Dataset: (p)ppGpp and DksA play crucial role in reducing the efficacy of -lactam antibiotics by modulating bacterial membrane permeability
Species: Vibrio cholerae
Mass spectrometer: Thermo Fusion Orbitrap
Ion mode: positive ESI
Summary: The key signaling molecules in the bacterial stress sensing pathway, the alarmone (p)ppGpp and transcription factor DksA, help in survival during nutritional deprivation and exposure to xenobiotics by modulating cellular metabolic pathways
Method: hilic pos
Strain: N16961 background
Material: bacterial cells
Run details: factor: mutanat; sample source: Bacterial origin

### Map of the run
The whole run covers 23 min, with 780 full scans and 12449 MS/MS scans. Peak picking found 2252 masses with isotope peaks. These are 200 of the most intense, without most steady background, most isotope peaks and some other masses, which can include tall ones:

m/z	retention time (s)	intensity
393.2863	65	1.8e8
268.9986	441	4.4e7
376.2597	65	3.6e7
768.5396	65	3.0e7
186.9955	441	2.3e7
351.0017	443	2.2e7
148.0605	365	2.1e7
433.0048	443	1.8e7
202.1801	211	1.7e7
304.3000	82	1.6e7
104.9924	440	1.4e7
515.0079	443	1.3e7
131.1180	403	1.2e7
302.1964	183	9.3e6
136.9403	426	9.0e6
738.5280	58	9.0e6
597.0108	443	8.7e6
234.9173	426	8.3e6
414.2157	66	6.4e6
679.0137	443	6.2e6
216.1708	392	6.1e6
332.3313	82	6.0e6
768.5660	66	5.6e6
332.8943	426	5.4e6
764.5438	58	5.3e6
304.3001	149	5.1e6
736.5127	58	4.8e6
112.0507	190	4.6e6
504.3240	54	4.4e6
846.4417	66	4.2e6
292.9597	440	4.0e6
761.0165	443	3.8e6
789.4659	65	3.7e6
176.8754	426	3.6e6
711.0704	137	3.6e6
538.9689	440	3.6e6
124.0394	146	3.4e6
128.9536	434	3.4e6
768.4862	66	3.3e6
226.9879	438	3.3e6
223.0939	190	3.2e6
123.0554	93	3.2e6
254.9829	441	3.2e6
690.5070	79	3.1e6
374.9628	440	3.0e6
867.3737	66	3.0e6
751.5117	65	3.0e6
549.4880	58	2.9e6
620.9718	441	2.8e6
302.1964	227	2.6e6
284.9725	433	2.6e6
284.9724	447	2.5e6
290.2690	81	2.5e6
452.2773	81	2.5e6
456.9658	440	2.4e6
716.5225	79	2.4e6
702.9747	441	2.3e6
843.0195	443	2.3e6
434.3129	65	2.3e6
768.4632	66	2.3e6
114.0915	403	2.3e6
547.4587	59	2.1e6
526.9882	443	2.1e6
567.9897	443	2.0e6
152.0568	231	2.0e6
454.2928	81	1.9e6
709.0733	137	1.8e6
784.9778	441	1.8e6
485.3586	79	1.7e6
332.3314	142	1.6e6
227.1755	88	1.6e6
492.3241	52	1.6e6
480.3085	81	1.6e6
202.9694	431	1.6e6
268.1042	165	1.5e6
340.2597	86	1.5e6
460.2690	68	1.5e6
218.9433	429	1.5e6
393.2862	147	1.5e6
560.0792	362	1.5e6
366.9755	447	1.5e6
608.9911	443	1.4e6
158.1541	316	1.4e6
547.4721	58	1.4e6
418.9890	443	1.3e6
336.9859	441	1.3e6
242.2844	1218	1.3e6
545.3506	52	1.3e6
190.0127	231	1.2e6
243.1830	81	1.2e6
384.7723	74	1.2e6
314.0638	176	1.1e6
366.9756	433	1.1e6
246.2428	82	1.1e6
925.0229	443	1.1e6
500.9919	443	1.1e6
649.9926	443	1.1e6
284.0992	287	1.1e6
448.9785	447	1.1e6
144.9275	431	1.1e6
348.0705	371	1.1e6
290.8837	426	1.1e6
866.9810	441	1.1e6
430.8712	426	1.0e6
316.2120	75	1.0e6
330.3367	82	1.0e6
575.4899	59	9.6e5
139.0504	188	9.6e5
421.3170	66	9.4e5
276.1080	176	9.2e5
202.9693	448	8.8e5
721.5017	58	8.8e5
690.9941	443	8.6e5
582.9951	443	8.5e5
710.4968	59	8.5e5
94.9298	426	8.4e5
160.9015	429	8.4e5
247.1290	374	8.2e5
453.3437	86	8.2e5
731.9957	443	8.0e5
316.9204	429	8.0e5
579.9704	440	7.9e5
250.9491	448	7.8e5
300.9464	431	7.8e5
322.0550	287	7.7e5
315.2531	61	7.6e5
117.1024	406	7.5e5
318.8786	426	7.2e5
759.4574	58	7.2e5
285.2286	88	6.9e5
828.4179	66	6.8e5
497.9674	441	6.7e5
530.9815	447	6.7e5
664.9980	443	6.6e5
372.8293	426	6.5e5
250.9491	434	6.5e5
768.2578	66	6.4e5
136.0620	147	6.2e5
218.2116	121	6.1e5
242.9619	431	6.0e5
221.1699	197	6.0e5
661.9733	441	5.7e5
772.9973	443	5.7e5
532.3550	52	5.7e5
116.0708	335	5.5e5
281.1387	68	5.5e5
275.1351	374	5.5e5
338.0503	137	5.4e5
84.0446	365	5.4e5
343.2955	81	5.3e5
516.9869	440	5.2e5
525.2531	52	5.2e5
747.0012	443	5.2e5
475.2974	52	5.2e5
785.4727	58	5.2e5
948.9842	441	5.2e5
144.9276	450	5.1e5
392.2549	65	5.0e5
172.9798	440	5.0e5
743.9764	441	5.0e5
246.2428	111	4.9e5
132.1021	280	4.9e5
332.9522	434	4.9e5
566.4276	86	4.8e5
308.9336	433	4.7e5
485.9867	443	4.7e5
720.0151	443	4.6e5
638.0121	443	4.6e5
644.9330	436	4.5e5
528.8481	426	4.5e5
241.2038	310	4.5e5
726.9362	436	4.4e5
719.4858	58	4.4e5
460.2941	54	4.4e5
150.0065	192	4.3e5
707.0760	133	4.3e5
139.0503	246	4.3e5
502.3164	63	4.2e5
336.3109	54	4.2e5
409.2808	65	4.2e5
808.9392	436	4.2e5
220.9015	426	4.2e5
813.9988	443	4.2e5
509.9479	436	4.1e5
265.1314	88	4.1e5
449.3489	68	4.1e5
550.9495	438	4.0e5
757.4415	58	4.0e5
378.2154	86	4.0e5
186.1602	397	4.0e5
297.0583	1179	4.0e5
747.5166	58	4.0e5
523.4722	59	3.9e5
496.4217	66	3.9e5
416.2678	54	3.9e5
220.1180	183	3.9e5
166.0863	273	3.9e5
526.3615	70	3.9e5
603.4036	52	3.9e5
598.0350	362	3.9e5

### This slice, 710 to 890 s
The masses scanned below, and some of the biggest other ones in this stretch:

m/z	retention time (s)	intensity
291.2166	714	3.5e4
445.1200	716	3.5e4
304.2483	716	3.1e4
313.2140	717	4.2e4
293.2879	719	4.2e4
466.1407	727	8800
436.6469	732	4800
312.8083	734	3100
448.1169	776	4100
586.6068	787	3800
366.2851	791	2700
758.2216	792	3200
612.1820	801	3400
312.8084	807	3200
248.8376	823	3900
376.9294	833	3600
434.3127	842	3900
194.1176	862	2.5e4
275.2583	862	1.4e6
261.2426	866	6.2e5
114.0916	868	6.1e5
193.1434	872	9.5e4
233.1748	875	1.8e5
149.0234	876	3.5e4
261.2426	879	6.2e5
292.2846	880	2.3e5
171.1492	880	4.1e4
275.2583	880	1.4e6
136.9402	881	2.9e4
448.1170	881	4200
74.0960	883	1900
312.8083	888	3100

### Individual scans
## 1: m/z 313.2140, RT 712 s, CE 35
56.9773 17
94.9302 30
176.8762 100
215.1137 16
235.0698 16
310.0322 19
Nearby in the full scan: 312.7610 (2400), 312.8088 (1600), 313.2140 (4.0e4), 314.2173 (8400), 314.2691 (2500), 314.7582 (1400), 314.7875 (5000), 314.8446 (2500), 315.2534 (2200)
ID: The ion is C16H34KO3+. This ion alone may not settle the call. Some main peaks are unassigned, so the spectrum may be mixed.

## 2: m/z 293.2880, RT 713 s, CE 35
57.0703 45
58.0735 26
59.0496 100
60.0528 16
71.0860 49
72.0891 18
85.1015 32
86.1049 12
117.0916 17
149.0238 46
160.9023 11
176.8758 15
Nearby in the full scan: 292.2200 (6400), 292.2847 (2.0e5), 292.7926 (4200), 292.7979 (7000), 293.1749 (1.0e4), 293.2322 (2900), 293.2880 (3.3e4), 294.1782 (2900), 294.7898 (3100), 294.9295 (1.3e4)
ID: Ion C16H38NO3+, likely [M+NH4]+ of C16H34O3; structure open. What was isolated is the M+1 isotope of that ion. Estimated probability 0.89.

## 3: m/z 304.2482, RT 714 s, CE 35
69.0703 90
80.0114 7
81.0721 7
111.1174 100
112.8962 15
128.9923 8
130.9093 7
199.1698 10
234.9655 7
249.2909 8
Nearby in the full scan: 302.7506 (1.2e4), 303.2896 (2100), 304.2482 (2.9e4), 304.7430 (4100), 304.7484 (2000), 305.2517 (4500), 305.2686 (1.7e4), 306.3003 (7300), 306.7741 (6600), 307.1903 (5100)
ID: Likely 2,2,4-Trimethyl-1,3-pentadienol diisobutyrate, CC(C)C(=O)OCC(C)(C)C(OC(=O)C(C)C)C(C)C (C16H30O4, [M+NH4]+). Estimated probability 0.89. Likely class: Carboxylic acids and derivatives.
Fragment ions:
  199.1698 C12H23O2+
  111.1174 C8H15+
  69.0703 C5H9+
Structure candidates for C16H30O4 [M+NH4]+, most likely first:
  2,2,4-Trimethyl-1,3-pentadienol diisobutyrate, CC(C)C(=O)OCC(C)(C)C(OC(=O)C(C)C)C(C)C 89%
  other 11%

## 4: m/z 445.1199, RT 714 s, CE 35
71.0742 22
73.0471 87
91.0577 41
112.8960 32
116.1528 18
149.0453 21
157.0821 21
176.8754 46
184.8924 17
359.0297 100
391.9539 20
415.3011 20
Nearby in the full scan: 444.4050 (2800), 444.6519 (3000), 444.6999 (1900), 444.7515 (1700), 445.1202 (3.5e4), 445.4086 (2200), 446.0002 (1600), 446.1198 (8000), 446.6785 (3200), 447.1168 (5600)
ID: Likely siloxane background ion. Estimated probability 0.95.

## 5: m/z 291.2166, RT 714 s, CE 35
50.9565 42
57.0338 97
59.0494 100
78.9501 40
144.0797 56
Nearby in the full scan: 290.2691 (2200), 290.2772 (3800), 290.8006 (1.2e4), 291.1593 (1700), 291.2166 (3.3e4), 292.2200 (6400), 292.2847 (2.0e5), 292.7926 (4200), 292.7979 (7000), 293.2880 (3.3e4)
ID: Tentative composition C15H31O5+. Estimated probability 0.61.
Fragment ions:
  59.0494 C3H7O+
  57.0338 C3H5O+
Structure candidates for C15H30O5 [M+H]+, most likely first:
  2-[2-[2-(2-prop-2-enoxypropoxy)propoxy]propoxy]propan-1-ol, C=CCOC(C)COC(C)COC(C)COC(C)CO 10%
  other 90%

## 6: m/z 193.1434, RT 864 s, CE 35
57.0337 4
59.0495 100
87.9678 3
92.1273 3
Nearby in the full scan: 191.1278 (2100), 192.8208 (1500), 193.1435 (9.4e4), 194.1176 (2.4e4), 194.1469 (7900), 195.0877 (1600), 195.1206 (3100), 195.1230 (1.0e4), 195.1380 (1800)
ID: The ion is C9H21O4+. Estimated probability 0.98.
Fragment ions:
  59.0495 C3H7O+
  57.0337 C3H5O+

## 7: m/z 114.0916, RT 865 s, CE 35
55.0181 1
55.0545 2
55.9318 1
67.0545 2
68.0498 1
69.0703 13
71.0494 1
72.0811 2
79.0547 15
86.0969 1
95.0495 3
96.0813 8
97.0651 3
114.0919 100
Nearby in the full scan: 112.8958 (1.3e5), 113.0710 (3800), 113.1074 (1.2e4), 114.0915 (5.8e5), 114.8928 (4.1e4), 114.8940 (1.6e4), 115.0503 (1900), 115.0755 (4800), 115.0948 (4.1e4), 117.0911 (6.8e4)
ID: The ion is C6H12NO+. Estimated probability 1.00.
Fragment ions:
  114.0919 precursor
  97.0651 C6H9O+ (loss of NH3)
  96.0813 C6H10N+ (loss of H2O)
  86.0969 C5H12N+ (loss of CO)
  79.0547 C6H7+ (loss of H2O + NH3)
  72.0811 C4H10N+ (loss of C2H2O)
  71.0494 C4H7O+ (loss of C2H5N)
  69.0703 C5H9+ (loss of CH3NO)
  68.0498 C4H6N+ (loss of C2H6O)
  67.0545 C5H7+ (loss of CH5NO)
  55.0545 C4H7+ (loss of C2H5NO)
  55.0181 C3H3O+ (loss of C3H9N)

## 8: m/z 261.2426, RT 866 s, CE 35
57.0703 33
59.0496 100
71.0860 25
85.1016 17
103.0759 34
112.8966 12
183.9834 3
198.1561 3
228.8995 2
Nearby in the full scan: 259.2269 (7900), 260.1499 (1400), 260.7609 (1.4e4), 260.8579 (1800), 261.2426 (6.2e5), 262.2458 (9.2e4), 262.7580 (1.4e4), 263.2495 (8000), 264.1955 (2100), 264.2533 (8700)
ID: Ion C15H33O3+, likely [M+H]+ of C15H32O3; structure open. Estimated probability 0.97. Likely class: Organooxygen compounds.
Fragment ions:
  103.0759 C5H11O2+
  85.1016 C6H13+
  71.0860 C5H11+
  59.0496 C3H7O+
  57.0703 C4H9+
Structure candidates for C15H32O3 [M+H]+, most likely first:
  1-[2-(2-methoxyethoxy)ethoxy]decane, CCCCCCCCCCOCCOCCOC 45%
  other 55%

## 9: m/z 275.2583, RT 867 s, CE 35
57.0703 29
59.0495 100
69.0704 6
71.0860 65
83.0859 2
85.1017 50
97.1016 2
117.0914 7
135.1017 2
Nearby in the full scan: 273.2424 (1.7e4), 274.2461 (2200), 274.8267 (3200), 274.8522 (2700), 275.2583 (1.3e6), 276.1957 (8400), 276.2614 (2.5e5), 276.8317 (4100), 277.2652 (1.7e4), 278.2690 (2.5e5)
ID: Ion C16H35O3+, likely [M+H]+ of C16H34O3; structure open. Estimated probability 0.99.
Fragment ions:
  117.0914 C6H13O2+
  85.1017 C6H13+
  71.0860 C5H11+
  69.0704 C5H9+
  59.0495 C3H7O+
  57.0703 C4H9+
Structure candidates for C16H34O3 [M+H]+, most likely first:
  1-(1-decoxypropan-2-yloxy)propan-2-ol, CCCCCCCCCCOCC(C)OCC(C)O 11%
  CC(C)CCCC(C)CCOCC(C)OCC(C)O (in silico) 8%
  other 81%

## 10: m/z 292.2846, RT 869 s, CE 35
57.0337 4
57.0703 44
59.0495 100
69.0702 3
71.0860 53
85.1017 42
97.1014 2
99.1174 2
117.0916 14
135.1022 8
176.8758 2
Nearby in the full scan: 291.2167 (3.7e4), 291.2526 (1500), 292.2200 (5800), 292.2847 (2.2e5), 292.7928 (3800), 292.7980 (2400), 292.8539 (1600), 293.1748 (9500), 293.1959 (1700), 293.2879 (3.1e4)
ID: Ion C16H38NO3+, likely [M+NH4]+ of C16H34O3; structure open. Estimated probability 0.95.
Fragment ions:
  135.1022 C6H15O3+
  117.0916 C6H13O2+
  85.1017 C6H13+
  71.0860 C5H11+
  59.0495 C3H7O+
  57.0703 C4H9+

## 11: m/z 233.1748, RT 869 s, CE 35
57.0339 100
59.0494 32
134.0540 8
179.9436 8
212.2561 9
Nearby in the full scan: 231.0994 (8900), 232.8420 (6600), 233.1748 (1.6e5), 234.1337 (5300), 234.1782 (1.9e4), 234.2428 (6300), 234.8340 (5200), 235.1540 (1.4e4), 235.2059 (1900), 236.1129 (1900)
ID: The ion is C12H25O4+. Estimated probability 0.95.
Fragment ions:
  59.0494 C3H7O+
  57.0339 C3H5O+
Structure candidates, most likely first:
  Tetrapropylene glycol, CC(O)COC(C)COC(C)COC(C)CO as [M+H-H2O]+ 5%
  CC=COCC(C)OCC(C)OCC(C)O as [M+H]+ 4%
  CC=COC(C)COCC(C)OCC(C)O as [M+H]+ (in silico) 4%
  other 87%

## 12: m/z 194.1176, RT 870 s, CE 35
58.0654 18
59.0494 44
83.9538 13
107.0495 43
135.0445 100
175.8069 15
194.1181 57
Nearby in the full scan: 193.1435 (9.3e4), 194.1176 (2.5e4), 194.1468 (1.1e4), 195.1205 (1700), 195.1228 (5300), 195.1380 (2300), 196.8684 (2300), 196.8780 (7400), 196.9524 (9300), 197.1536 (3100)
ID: The ion is C11H16NO2+. Estimated probability 1.00.
Fragment ions:
  194.1181 precursor
  135.0445 C8H7O2+ (loss of C3H9N)
  107.0495 C7H7O+ (loss of C4H9NO)
  59.0494 C3H7O+
  58.0654 C3H8N+

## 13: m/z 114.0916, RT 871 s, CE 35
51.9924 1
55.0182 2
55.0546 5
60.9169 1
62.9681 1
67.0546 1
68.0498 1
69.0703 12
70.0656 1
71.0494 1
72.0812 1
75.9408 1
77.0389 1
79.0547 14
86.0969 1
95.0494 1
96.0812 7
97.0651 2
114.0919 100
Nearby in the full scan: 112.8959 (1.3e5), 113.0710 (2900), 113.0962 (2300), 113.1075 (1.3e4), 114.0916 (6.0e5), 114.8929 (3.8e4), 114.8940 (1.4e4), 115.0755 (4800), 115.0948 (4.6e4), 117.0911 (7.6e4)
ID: The ion is C6H12NO+. Estimated probability 1.00.
Fragment ions:
  114.0919 precursor
  97.0651 C6H9O+ (loss of NH3)
  96.0812 C6H10N+ (loss of H2O)
  86.0969 C5H12N+ (loss of CO)
  79.0547 C6H7+ (loss of H2O + NH3)
  72.0812 C4H10N+ (loss of C2H2O)
  71.0494 C4H7O+ (loss of C2H5N)
  70.0656 C4H8N+ (loss of C2H4O)
  69.0703 C5H9+ (loss of CH3NO)
  68.0498 C4H6N+ (loss of C2H6O)
  67.0546 C5H7+ (loss of CH5NO)
  55.0546 C4H7+ (loss of C2H5NO)
  55.0182 C3H3O+ (loss of C3H9N)

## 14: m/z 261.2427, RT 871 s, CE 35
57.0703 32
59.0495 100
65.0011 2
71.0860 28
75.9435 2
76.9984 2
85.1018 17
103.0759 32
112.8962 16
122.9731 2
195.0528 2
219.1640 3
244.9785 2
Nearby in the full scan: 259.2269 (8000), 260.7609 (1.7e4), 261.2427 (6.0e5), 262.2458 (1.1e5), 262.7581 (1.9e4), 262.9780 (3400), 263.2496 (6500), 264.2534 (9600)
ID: Ion C15H33O3+, likely [M+H]+ of C15H32O3; structure open. Estimated probability 0.97. Likely class: Organooxygen compounds.
Fragment ions:
  103.0759 C5H11O2+
  85.1018 C6H13+
  71.0860 C5H11+
  59.0495 C3H7O+
  57.0703 C4H9+
Structure candidates for C15H32O3 [M+H]+, most likely first:
  1-[2-(2-methoxyethoxy)ethoxy]decane, CCCCCCCCCCOCCOCCOC 45%
  other 55%

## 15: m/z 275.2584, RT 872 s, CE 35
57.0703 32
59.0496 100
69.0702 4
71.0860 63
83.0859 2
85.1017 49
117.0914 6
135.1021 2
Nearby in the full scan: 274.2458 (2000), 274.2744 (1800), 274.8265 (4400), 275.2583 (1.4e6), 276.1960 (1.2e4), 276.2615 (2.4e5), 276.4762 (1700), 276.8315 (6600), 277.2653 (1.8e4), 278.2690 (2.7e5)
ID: Ion C16H35O3+, likely [M+H]+ of C16H34O3; structure open. Estimated probability 0.99.
Fragment ions:
  117.0914 C6H13O2+
  85.1017 C6H13+
  71.0860 C5H11+
  59.0496 C3H7O+
  57.0703 C4H9+
Structure candidates for C16H34O3 [M+H]+, most likely first:
  1-(1-decoxypropan-2-yloxy)propan-2-ol, CCCCCCCCCCOCC(C)OCC(C)O 11%
  CC(C)CCCC(C)CCOCC(C)OCC(C)O (in silico) 8%
  other 81%

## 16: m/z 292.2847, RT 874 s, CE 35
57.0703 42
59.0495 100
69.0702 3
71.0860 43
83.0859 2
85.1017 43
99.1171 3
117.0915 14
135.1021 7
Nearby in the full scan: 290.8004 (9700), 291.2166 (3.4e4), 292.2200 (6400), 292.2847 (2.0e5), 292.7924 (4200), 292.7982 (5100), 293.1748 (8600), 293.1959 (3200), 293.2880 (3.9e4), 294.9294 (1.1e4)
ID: Ion C16H38NO3+, likely [M+NH4]+ of C16H34O3; structure open. Estimated probability 0.95.
Fragment ions:
  135.1021 C6H15O3+
  117.0915 C6H13O2+
  85.1017 C6H13+
  71.0860 C5H11+
  59.0495 C3H7O+
  57.0703 C4H9+

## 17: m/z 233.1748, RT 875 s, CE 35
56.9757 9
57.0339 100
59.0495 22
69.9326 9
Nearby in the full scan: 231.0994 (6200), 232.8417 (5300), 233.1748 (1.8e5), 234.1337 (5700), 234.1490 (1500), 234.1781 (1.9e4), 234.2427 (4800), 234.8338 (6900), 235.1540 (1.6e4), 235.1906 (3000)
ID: The ion is C12H25O4+. Estimated probability 0.94.
Fragment ions:
  59.0495 C3H7O+
  57.0339 C3H5O+

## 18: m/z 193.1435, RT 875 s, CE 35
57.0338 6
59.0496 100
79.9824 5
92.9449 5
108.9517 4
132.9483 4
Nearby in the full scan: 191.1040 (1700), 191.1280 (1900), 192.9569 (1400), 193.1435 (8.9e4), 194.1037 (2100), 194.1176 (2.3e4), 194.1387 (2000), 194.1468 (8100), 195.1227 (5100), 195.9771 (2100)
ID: The ion is C9H21O4+. Estimated probability 0.92.
Fragment ions:
  59.0496 C3H7O+
  57.0338 C3H5O+
Structure candidates for C9H20O4 [M+H]+, most likely first:
  2-[2-(2-hydroxypropoxy)propoxy]propan-1-ol, CC(O)COC(C)COC(C)CO 26%
  CC(CO)OCCCOCCCO (in silico) 4%
  CCOCCC(OCC)OCCO (in silico) 3%
  other 67%

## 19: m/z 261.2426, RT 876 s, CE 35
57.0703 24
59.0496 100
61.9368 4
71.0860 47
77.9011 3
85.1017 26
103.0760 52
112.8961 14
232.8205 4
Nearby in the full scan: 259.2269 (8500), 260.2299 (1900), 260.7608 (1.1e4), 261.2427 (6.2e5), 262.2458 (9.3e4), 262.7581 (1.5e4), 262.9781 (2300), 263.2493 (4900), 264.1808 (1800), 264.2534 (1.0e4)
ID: Ion C15H33O3+, likely [M+H]+ of C15H32O3; structure open. Estimated probability 0.97. Likely class: Organooxygen compounds.
Fragment ions:
  103.0760 C5H11O2+
  85.1017 C6H13+
  71.0860 C5H11+
  59.0496 C3H7O+
  57.0703 C4H9+
Structure candidates for C15H32O3 [M+H]+, most likely first:
  1-[2-(2-methoxyethoxy)ethoxy]decane, CCCCCCCCCCOCCOCCOC 45%
  other 55%

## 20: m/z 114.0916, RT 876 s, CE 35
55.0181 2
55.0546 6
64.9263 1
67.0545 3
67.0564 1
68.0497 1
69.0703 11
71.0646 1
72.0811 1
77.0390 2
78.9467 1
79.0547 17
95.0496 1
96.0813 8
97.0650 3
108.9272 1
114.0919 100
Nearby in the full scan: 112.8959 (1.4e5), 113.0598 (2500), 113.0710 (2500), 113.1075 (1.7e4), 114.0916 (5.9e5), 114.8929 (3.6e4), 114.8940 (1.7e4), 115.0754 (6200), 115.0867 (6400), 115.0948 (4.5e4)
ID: The ion is C6H12NO+. Estimated probability 1.00.
Fragment ions:
  114.0919 precursor
  97.0650 C6H9O+ (loss of NH3)
  96.0813 C6H10N+ (loss of H2O)
  79.0547 C6H7+ (loss of H2O + NH3)
  72.0811 C4H10N+ (loss of C2H2O)
  69.0703 C5H9+ (loss of CH3NO)
  68.0497 C4H6N+ (loss of C2H6O)
  67.0545 C5H7+ (loss of CH5NO)
  55.0546 C4H7+ (loss of C2H5NO)
  55.0181 C3H3O+ (loss of C3H9N)

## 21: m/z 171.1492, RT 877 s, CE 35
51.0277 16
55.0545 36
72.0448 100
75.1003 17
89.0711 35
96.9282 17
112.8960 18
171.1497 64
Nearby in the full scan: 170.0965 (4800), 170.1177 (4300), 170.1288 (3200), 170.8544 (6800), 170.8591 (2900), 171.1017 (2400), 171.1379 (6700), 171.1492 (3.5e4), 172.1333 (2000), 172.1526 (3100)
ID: Ion C9H19N2O+, likely [M+H]+ of C9H18N2O; structure open. Estimated probability 0.93.
Fragment ions:
  171.1497 precursor
  89.0711 C3H9N2O+ (loss of C6H10)
  72.0448 C3H6NO+ (loss of C6H13N)
  55.0545 C4H7+
Structure candidates for C9H18N2O [M+H]+, most likely first:
  3-Cyclohexyl-1,1-dimethylurea, CN(C)C(=O)NC1CCCCC1 25%
  other 75%

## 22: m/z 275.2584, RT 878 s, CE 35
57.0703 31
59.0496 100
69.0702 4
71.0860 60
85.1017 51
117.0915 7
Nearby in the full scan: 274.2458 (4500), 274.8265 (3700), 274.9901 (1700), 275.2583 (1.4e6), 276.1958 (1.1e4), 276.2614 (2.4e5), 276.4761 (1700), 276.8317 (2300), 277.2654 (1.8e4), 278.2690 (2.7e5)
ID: Ion C16H35O3+, likely [M+H]+ of C16H34O3; structure open. Estimated probability 0.99.
Fragment ions:
  117.0915 C6H13O2+
  85.1017 C6H13+
  71.0860 C5H11+
  59.0496 C3H7O+
  57.0703 C4H9+
Structure candidates for C16H34O3 [M+H]+, most likely first:
  1-(1-decoxypropan-2-yloxy)propan-2-ol, CCCCCCCCCCOCC(C)OCC(C)O 11%
  CC(C)CCCC(C)CCOCC(C)OCC(C)O (in silico) 8%
  other 81%

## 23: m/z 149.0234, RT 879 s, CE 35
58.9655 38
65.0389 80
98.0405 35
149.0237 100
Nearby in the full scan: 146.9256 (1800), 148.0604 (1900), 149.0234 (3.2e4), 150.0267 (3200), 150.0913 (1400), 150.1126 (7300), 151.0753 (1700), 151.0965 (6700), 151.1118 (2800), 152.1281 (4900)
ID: The ion is C8H5O3+. Estimated probability 0.96.
Fragment ions:
  149.0237 precursor
  65.0389 C5H5+ (loss of C3O3)

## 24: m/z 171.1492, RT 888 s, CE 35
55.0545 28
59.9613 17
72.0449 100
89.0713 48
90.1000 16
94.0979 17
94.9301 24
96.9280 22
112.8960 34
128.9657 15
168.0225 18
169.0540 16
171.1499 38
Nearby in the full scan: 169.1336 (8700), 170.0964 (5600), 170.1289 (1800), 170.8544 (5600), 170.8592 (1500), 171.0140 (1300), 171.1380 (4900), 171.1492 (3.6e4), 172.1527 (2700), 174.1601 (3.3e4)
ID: The ion is C9H19N2O+. This scan alone may not settle the call.

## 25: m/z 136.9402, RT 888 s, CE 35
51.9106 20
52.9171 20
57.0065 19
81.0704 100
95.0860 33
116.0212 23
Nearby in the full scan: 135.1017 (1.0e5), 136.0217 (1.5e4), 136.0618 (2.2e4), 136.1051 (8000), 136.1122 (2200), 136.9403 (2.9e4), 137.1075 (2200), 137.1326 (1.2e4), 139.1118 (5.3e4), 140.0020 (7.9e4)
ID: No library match. No confident formula.

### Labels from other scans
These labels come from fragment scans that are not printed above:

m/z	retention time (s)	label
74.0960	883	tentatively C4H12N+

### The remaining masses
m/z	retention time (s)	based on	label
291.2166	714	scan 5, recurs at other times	tentatively C15H31O5+ (perhaps background, or a peak's tail)
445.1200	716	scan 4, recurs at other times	probably a siloxane background ion (perhaps background, or a peak's tail)
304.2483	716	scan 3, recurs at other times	likely 2,2,4-Trimethyl-1,3-pentadienol diisobutyrate, C16H30O4 [M+NH4]+, usually a lab contaminant (perhaps background, or a peak's tail)
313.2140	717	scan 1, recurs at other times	probably C16H34KO3+ (the spectrum may be mixed) (perhaps background, or a peak's tail)
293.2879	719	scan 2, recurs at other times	perhaps an isotope peak of C16H38NO3+ (perhaps background, or a peak's tail)
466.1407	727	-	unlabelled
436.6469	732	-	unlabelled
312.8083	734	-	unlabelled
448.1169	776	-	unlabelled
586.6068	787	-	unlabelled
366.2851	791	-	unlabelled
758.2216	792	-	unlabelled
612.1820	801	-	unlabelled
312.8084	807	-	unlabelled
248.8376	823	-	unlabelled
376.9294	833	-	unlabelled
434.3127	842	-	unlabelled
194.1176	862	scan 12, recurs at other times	C11H16NO2+ (perhaps background, or a peak's tail)
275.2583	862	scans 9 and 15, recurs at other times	probably C16H34O3 [M+H]+ (perhaps background, or a peak's tail)
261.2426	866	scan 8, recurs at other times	probably C15H32O3 [M+H]+ (perhaps background, or a peak's tail)
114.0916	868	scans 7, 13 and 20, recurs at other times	C6H12NO+ (perhaps background, or a peak's tail)
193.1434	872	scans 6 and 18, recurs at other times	C9H21O4+ (perhaps background, or a peak's tail)
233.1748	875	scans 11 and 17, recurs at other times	C12H25O4+ (perhaps background, or a peak's tail)
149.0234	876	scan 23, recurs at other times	C8H5O3+ (perhaps background, or a peak's tail)
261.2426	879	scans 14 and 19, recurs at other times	probably C15H32O3 [M+H]+ (perhaps background, or a peak's tail)
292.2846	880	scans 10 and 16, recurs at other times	probably C16H34O3 [M+NH4]+ (perhaps background, or a peak's tail)
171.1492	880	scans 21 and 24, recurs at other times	probably C9H18N2O [M+H]+ (perhaps background, or a peak's tail)
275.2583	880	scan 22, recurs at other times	probably C16H34O3 [M+H]+ (perhaps background, or a peak's tail)
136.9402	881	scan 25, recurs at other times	unlabelled (perhaps background, or a peak's tail)
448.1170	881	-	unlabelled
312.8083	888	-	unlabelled